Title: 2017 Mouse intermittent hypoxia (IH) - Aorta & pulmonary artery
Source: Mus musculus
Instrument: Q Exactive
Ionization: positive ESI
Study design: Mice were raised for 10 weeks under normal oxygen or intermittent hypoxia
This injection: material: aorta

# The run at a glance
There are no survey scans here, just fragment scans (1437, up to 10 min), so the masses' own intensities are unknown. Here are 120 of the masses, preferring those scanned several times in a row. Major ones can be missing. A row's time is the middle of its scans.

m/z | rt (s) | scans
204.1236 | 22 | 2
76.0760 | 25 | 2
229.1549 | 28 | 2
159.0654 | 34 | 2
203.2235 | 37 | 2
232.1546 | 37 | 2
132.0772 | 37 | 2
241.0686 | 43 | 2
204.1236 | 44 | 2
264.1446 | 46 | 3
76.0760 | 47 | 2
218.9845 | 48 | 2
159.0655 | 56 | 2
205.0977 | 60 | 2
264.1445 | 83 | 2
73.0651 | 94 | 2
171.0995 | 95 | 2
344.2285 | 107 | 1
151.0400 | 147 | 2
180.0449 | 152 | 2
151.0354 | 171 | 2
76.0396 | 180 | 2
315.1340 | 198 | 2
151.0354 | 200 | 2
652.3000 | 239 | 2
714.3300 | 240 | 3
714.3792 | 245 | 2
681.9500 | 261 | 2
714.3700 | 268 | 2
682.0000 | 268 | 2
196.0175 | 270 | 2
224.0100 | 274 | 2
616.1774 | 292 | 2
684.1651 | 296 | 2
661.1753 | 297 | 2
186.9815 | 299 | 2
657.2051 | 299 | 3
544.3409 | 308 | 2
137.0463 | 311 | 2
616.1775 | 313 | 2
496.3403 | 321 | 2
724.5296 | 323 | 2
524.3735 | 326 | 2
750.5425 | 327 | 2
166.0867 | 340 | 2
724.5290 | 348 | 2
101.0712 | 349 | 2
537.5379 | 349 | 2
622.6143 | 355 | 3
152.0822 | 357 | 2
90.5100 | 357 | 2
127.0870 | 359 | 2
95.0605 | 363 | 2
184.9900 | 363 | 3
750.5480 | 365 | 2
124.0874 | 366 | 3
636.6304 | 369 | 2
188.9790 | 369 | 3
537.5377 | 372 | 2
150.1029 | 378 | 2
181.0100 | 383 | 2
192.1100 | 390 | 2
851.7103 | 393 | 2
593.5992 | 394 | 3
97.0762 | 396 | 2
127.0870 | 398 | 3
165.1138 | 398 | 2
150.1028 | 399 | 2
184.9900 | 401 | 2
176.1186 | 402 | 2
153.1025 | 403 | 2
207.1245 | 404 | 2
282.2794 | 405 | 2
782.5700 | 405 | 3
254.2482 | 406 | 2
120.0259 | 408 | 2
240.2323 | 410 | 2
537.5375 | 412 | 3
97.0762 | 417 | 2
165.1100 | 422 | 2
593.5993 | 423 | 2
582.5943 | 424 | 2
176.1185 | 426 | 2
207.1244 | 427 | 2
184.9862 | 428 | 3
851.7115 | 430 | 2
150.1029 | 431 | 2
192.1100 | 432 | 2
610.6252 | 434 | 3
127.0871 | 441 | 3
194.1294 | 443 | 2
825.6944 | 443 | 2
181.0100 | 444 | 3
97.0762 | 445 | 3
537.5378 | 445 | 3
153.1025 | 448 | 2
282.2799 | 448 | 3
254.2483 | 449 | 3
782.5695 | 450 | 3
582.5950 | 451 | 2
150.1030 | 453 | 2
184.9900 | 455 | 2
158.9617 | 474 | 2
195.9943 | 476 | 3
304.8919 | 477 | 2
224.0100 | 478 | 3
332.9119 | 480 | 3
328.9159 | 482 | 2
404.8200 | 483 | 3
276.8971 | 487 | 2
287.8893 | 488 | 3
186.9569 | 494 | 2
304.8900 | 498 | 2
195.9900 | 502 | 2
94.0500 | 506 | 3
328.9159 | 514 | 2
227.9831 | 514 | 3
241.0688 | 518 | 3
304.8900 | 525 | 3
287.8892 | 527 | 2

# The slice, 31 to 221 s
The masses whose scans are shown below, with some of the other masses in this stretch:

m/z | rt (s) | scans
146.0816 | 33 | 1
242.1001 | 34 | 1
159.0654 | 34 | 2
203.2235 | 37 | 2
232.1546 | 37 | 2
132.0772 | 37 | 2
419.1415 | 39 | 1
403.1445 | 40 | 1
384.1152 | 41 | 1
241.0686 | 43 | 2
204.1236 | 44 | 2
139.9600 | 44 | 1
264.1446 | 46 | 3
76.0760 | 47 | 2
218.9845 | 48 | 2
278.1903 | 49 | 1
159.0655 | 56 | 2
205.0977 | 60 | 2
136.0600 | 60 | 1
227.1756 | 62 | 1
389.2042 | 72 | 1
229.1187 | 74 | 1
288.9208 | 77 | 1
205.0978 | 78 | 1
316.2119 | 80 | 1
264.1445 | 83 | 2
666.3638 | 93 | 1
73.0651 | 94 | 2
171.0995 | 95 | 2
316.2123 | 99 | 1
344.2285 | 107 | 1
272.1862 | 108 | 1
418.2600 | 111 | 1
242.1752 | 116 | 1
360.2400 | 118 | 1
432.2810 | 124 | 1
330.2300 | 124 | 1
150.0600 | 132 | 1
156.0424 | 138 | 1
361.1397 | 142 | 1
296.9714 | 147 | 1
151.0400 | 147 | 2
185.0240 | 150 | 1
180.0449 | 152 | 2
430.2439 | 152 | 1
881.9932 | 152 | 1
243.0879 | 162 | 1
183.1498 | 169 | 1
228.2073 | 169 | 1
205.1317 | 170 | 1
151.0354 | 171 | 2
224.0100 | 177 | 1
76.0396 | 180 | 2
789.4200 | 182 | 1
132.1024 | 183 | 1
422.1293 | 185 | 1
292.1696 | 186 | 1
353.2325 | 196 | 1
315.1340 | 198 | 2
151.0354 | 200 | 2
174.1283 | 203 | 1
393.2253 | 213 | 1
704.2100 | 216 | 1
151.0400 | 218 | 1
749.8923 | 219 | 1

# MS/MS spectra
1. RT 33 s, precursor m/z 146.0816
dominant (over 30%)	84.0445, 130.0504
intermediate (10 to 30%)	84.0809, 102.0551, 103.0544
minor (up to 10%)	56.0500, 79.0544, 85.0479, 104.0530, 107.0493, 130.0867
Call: The ion is C6H12NO3+. Confidence 0.97.
Peak assignments:
- 130.0504 C5H8NO3+ (loss of CH4)
- 102.0551 C4H8NO2+ (loss of C2H4O)
- 84.0809 C5H10N+ (loss of CH2O3)
- 84.0445 C4H6NO+ (loss of C2H6O2)
- 56.0500 C3H6N+ (loss of C3H6O3)

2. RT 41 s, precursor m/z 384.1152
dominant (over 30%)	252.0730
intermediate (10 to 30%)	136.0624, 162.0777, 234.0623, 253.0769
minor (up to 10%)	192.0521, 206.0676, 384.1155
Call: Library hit: S-N6-succinyladenosine; C14H17N5O8; [M+H]+; C1(n2cnc3c(NC(CC(=O)O)C(=O)O)ncnc32)OC(CO)C(O)C1O. Class: Nucleosides, nucleotides, and analogues / Purine nucleosides.
Peak assignments:
- 384.1155 C14H18N5O8+ precursor
- 252.0730 C9H10N5O4+ (piece *n1cnc2c(NC(CC(=O)O)C(=O)O)ncnc21)
- 206.0676 C8H8N5O2+ (loss of C6H10O6)
- 192.0521 C7H6N5O2+ (loss of C7H12O6)
- 162.0777 C7H8N5+
- 136.0624 C5H6N5+ protonated adenine

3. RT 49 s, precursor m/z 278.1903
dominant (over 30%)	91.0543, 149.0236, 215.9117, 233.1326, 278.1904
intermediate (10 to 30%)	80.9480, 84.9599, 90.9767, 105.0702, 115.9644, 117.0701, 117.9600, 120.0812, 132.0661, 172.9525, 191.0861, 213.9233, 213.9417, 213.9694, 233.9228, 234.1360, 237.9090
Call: Tentative composition C20H24N+. Much of the strong signal is not assigned to this ion.

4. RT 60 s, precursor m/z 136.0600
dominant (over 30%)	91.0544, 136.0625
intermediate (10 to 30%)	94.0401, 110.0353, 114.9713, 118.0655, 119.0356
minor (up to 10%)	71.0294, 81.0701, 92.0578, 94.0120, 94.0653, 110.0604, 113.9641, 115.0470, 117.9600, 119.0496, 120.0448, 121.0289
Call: Precursor loses C3H6 to 94.0120. Small ions: 94.0401 C4H4N3+.

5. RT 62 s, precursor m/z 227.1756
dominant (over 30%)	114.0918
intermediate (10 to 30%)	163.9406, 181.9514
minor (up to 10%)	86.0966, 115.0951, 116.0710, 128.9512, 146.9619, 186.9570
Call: The ion is C12H23N2O2+. Confidence 0.99.
Peak assignments:
- 116.0710 C5H10NO2+ (loss of C7H13N)
- 114.0918 C6H12NO+ (loss of C6H11NO)
- 86.0966 C5H12N+ (loss of C7H11NO2)

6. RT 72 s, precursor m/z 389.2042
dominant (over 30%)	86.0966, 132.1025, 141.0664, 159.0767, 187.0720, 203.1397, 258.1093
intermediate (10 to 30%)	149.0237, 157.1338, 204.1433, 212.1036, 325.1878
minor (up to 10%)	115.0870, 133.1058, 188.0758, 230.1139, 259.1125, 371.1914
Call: Ion C16H29N4O7+, likely [M+H]+ of C16H28N4O7; structure open. Confidence 0.92.
Peak assignments:
- 325.1878 C15H25N4O4+ (loss of CH2O2 + H2O)
- 258.1093 C10H16N3O5+ (loss of C6H13NO2)
- 230.1139 C9H16N3O4+ (loss of C7H13NO3)
- 212.1036 C9H14N3O3+ (loss of C7H15NO4)
- 203.1397 C9H19N2O3+ (loss of C7H10N2O4)
- 187.0720 C7H11N2O4+
- 159.0767 C6H11N2O3+
- 157.1338 C8H17N2O+
- 149.0237 C8H5O3+
- 141.0664 C6H9N2O2+
- 132.1025 C6H14NO2+
- 115.0870 C5H11N2O+
- 86.0966 C5H12N+

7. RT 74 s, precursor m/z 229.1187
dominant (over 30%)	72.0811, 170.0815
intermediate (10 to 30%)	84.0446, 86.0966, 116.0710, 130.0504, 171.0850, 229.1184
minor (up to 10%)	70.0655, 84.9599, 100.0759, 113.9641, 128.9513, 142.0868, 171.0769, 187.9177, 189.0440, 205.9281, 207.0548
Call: The ion is C10H17N2O4+. Confidence 0.99.
Chance of each structure for C10H16N2O4 [M+H]+:
- CC(=O)C=C(C)NC(CCC(N)=O)C(=O)O (in silico) 11%
- not listed 89%
Peak assignments:
- 229.1184 C10H17N2O4+ precursor
- 171.0769 C7H11N2O3+ (loss of C3H6O)
- 170.0815 C8H12NO3+ (loss of C2H5NO)
- 142.0868 C7H12NO2+ (loss of C3H5NO2)
- 130.0504 C5H8NO3+ (loss of C5H9NO)
- 116.0710 C5H10NO2+ (loss of C5H7NO2)
- 100.0759 C5H10NO+ (loss of C5H7NO3)
- 86.0966 C5H12N+ (loss of C5H5NO4)
- 84.0446 C4H6NO+ (loss of C6H11NO3)
- 72.0811 C4H10N+ (loss of C6H7NO4)
- 70.0655 C4H8N+ (loss of C6H9NO4)

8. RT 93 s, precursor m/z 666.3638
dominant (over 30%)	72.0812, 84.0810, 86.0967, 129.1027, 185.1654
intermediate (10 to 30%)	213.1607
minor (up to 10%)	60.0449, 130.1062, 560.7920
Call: Small ions: 129.1027 C6H13N2O+, 86.0967 C5H12N+, 84.0810 C5H10N+, 72.0812 C4H10N+.

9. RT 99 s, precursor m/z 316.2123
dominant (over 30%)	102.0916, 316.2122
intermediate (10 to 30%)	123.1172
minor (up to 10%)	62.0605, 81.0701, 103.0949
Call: Ion C16H30NO5+, likely [M+H]+ of C16H29NO5; structure open. Confidence 0.92. Class: Fatty Acyls.
Chance of each structure for C16H29NO5 [M+H]+:
- COC(=O)CCC(=O)OCCN1C(C)(C)CC(O)CC1(C)C 11%
- CC1(C)CC(OC(=O)CCCC(=O)O)CC(C)(C)N1CCO (in silico) 3%
- COC(=O)CCC(=O)OC1CC(C)(C)N(CCO)C(C)(C)C1 (in silico) 3%
- not listed 83%
Peak assignments:
- 316.2122 C16H30NO5+ precursor
- 123.1172 C9H15+ (loss of C7H15NO5)
- 102.0916 C5H12NO+
- 81.0701 C6H9+
- 62.0605 C2H8NO+

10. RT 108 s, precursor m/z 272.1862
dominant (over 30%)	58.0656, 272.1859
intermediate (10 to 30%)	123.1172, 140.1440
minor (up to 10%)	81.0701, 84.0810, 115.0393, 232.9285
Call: Ion C14H26NO4+, likely [M+H]+ of C14H25NO4; structure open. Confidence 0.97. Class: Fatty Acyls.
Chance of each structure for C14H25NO4 [M+H]+:
- COC(=O)CCC(=O)OC1CC(C)(C)NC(C)(C)C1 25%
- CC1(C)CC(OC(=O)CCCC(=O)O)CC(C)(C)N1 23%
- CC(CC(=O)OC1CC(C)(C)NC(C)(C)C1)C(=O)O 4%
- not listed 48%
Peak assignments:
- 272.1859 C14H26NO4+ precursor
- 140.1440 C9H18N+ (loss of C5H8O4)
- 123.1172 C9H15+ (loss of C5H11NO4)
- 115.0393 C5H7O3+ (loss of C9H19NO)
- 84.0810 C5H10N+ (loss of C9H16O4)
- 81.0701 C6H9+ (loss of C8H17NO4)
- 58.0656 C3H8N+

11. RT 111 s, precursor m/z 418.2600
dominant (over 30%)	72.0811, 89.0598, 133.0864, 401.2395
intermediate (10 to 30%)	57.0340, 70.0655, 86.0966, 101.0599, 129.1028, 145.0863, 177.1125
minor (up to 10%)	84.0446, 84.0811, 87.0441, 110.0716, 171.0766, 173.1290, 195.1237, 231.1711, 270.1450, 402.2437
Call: Small ions: 173.1290 C8H17N2O2+, 171.0766 C7H11N2O3+, 145.0863 C7H13O3+, 133.0864 C6H13O3+, 129.1028 C6H13N2O+, 110.0716 C5H8N3+, 101.0599 C5H9O2+, 89.0598 C4H9O2+, 87.0441 C4H7O2+, 86.0966 C5H12N+, 84.0811 C5H10N+, 72.0811 C4H10N+, 70.0655 C4H8N+, 57.0340 C3H5O+.

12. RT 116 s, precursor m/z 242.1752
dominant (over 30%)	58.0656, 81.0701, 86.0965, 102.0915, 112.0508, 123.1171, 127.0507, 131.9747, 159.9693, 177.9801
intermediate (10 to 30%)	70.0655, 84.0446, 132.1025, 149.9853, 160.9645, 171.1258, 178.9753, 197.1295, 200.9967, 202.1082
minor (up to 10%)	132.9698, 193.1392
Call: Tentative composition C13H24NO3+.

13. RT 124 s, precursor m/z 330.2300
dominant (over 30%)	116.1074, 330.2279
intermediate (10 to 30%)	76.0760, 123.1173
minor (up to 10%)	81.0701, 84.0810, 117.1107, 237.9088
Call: Small ions: 123.1173 C9H15+, 116.1074 C6H14NO+, 84.0810 C5H10N+, 81.0701 C6H9+, 76.0760 C3H10NO+.

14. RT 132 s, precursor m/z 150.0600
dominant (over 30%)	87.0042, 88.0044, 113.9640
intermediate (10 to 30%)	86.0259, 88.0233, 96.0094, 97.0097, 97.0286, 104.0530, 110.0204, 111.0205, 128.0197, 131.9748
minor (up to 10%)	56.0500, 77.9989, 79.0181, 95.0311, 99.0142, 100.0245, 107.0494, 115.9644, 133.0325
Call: Small ions: 56.0500 C3H6N+.

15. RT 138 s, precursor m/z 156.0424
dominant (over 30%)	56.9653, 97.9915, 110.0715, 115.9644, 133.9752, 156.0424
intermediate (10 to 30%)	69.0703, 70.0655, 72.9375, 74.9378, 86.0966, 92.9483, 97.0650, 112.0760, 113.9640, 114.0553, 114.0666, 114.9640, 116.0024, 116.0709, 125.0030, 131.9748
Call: No confident match or formula.

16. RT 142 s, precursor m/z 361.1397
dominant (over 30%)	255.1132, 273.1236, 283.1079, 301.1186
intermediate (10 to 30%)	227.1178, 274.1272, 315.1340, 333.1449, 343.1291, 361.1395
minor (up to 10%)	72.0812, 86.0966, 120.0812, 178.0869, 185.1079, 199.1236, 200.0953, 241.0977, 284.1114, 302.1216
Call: Ion C18H21N2O6+, likely [M+H]+ of C18H20N2O6; structure open. Confidence 0.97.
Chance of each structure for C18H20N2O6 [M+H]+:
- CC1=C(CCC(=O)O)C(=Cc2[nH]c(C=O)c(C)c2CCC(=O)O)NC1=O (in silico) 9%
- Cc1c(-c2[nH]c(C=O)c(CCC(=O)O)c2C)[nH]c(C=O)c1CCC(=O)O (in silico) 3%
- Cc1c(C=O)[nH]c(-c2[nH]c(C=O)c(C)c2CCC(=O)O)c1CCC(=O)O (in silico) 3%
- not listed 85%
Peak assignments:
- 361.1395 C18H21N2O6+ precursor
- 343.1291 C18H19N2O5+ (loss of H2O)
- 333.1449 C17H21N2O5+ (loss of CO)
- 315.1340 C17H19N2O4+ (loss of CH2O2)
- 301.1186 C16H17N2O4+ (loss of C2H4O2)
- 283.1079 C16H15N2O3+ (loss of C2H6O3)
- 273.1236 C15H17N2O3+ (loss of C3H4O3)
- 255.1132 C15H15N2O2+ (loss of C3H6O4)
- 241.0977 C14H13N2O2+ (loss of C4H8O4)
- 227.1178 C14H15N2O+ (loss of C4H6O5)
- 199.1236 C13H15N2+ (loss of C5H6O6)
- 185.1079 C12H13N2+ (loss of C6H8O6)
- 178.0869 C10H12NO2+ (loss of C8H9NO4)
- 120.0812 C8H10N+
- 86.0966 C5H12N+
- 72.0812 C4H10N+

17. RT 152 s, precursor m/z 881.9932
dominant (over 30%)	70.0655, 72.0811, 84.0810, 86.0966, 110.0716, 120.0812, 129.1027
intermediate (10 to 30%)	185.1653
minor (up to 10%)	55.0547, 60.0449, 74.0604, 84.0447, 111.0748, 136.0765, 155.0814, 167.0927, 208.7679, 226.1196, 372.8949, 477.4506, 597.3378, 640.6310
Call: Small ions: 129.1027 C6H13N2O+, 120.0812 C8H10N+, 110.0716 C5H8N3+, 86.0966 C5H12N+, 84.0810 C5H10N+, 84.0447 C4H6NO+, 72.0811 C4H10N+, 70.0655 C4H8N+, 60.0449 C2H6NO+.

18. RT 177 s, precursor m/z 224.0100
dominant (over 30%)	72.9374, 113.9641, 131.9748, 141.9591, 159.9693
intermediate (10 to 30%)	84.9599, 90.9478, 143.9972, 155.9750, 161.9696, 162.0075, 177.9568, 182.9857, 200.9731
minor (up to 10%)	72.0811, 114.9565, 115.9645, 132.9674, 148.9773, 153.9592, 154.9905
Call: Reads as inorganic or metal-containing ion. Confidence 0.80.

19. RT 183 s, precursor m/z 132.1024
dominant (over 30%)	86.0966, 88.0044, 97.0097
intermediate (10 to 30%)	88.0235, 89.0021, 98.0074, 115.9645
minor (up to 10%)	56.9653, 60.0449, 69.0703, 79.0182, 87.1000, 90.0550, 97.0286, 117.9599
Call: Ion C6H14NO2+, likely [M+H]+ of C6H13NO2; structure open. Much of the strong signal is not assigned to this ion.

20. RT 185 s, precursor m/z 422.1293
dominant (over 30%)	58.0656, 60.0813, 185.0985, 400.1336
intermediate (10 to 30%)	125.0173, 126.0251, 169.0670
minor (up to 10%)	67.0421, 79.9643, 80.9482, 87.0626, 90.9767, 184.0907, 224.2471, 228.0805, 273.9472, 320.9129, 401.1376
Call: Small ions: 60.0813 C3H10N+, 58.0656 C3H8N+.

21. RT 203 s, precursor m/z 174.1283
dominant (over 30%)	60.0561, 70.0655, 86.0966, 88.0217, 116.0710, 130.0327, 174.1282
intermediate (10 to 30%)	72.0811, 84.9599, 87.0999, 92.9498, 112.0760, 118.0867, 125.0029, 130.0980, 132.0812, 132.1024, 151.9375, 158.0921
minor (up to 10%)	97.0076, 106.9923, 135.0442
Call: Precursor loses C3H6 to 132.0812. Small ions: 132.0812 C9H10N+, 70.0655 C4H8N+.

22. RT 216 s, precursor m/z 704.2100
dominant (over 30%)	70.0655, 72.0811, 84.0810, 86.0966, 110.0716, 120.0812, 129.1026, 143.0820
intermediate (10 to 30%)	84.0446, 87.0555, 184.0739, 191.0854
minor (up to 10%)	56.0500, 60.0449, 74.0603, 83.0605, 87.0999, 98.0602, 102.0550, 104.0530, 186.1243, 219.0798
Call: Ranked ion formulas (unconfirmed): C35H34N3O13+, score 0.12. Small ions: 143.0820 C6H11N2O2+, 129.1026 C6H13N2O+, 120.0812 C8H10N+, 110.0716 C5H8N3+, 102.0550 C4H8NO2+, 98.0602 C5H8NO+, 87.0555 C3H7N2O+, 86.0966 C5H12N+, 84.0810 C5H10N+, 84.0446 C4H6NO+, 83.0605 C4H7N2+, 74.0603 C3H8NO+, 72.0811 C4H10N+, 70.0655 C4H8N+, 60.0449 C2H6NO+, 56.0500 C3H6N+.

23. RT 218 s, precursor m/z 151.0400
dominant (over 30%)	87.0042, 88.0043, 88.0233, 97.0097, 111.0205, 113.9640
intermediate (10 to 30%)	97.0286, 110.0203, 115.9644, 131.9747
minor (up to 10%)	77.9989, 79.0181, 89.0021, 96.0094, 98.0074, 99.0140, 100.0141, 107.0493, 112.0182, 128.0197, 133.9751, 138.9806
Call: Small ions: 107.0493 C7H7O+, 97.0286 C5H5O2+, 79.0181 C5H3O+.

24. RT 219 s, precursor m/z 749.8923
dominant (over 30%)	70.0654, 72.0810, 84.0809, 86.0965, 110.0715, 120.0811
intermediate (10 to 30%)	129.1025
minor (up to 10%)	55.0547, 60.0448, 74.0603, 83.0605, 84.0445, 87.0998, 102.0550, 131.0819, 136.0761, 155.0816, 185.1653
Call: Small ions: 155.0816 C7H11N2O2+, 136.0761 C8H10NO+, 129.1025 C6H13N2O+, 120.0811 C8H10N+, 110.0715 C5H8N3+, 86.0965 C5H12N+, 84.0809 C5H10N+, 84.0445 C4H6NO+, 83.0605 C4H7N2+, 74.0603 C3H8NO+, 72.0810 C4H10N+, 70.0654 C4H8N+, 60.0448 C2H6NO+, 55.0547 C4H7+.

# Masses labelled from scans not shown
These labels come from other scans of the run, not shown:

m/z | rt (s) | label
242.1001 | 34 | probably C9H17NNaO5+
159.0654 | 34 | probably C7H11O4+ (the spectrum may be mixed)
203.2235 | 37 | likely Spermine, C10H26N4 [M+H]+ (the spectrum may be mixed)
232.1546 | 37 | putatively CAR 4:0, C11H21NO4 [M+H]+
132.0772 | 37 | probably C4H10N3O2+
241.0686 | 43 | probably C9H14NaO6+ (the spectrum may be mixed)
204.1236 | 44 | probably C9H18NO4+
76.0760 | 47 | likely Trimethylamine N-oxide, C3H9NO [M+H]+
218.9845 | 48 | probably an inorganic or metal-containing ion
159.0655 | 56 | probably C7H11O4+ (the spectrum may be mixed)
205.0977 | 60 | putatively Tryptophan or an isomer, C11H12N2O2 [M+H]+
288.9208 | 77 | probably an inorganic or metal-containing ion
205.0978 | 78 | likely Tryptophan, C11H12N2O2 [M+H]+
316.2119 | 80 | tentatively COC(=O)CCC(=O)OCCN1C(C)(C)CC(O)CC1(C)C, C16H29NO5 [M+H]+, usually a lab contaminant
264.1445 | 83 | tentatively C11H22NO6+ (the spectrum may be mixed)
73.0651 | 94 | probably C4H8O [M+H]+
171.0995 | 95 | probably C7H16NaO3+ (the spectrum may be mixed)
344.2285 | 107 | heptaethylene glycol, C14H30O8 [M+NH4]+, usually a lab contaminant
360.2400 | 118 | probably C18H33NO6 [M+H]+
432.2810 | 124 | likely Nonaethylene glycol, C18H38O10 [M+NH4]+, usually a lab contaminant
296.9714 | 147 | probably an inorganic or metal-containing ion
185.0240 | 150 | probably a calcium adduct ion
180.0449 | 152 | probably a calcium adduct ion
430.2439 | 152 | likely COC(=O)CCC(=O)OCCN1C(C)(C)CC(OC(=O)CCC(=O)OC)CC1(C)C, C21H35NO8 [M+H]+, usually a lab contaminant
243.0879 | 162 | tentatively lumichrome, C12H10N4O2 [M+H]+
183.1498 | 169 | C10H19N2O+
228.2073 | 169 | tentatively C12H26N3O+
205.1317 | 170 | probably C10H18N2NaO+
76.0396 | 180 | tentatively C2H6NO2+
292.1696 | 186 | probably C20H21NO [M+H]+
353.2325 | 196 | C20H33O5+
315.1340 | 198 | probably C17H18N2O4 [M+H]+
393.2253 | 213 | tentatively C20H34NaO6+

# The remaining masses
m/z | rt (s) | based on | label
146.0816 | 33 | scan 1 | C6H12NO3+
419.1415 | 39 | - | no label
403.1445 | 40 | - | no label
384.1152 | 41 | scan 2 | putatively S-N6-succinyladenosine, C14H17N5O8 [M+H]+
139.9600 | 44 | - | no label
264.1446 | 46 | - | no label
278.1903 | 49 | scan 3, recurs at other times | tentatively C20H24N+ (the spectrum may be mixed) (perhaps background, or a peak's tail)
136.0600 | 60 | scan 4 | no label
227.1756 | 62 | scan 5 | C12H23N2O2+
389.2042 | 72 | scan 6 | probably C16H28N4O7 [M+H]+
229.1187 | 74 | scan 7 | C10H17N2O4+
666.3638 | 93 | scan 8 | no label
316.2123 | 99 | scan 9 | probably C16H29NO5 [M+H]+
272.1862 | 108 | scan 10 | probably C14H25NO4 [M+H]+
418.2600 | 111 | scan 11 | no label
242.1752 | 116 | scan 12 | tentatively C13H24NO3+
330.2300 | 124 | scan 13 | no label
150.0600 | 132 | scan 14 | no label
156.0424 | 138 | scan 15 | no label
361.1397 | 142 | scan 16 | probably C18H20N2O6 [M+H]+
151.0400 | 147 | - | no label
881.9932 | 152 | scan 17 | no label
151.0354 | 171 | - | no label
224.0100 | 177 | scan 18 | probably an inorganic or metal-containing ion
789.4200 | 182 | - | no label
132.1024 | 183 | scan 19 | probably C6H13NO2 [M+H]+ (the spectrum may be mixed)
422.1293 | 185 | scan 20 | no label
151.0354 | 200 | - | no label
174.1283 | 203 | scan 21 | no label
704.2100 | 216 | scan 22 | no label
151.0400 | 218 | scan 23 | no label
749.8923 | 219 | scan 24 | no label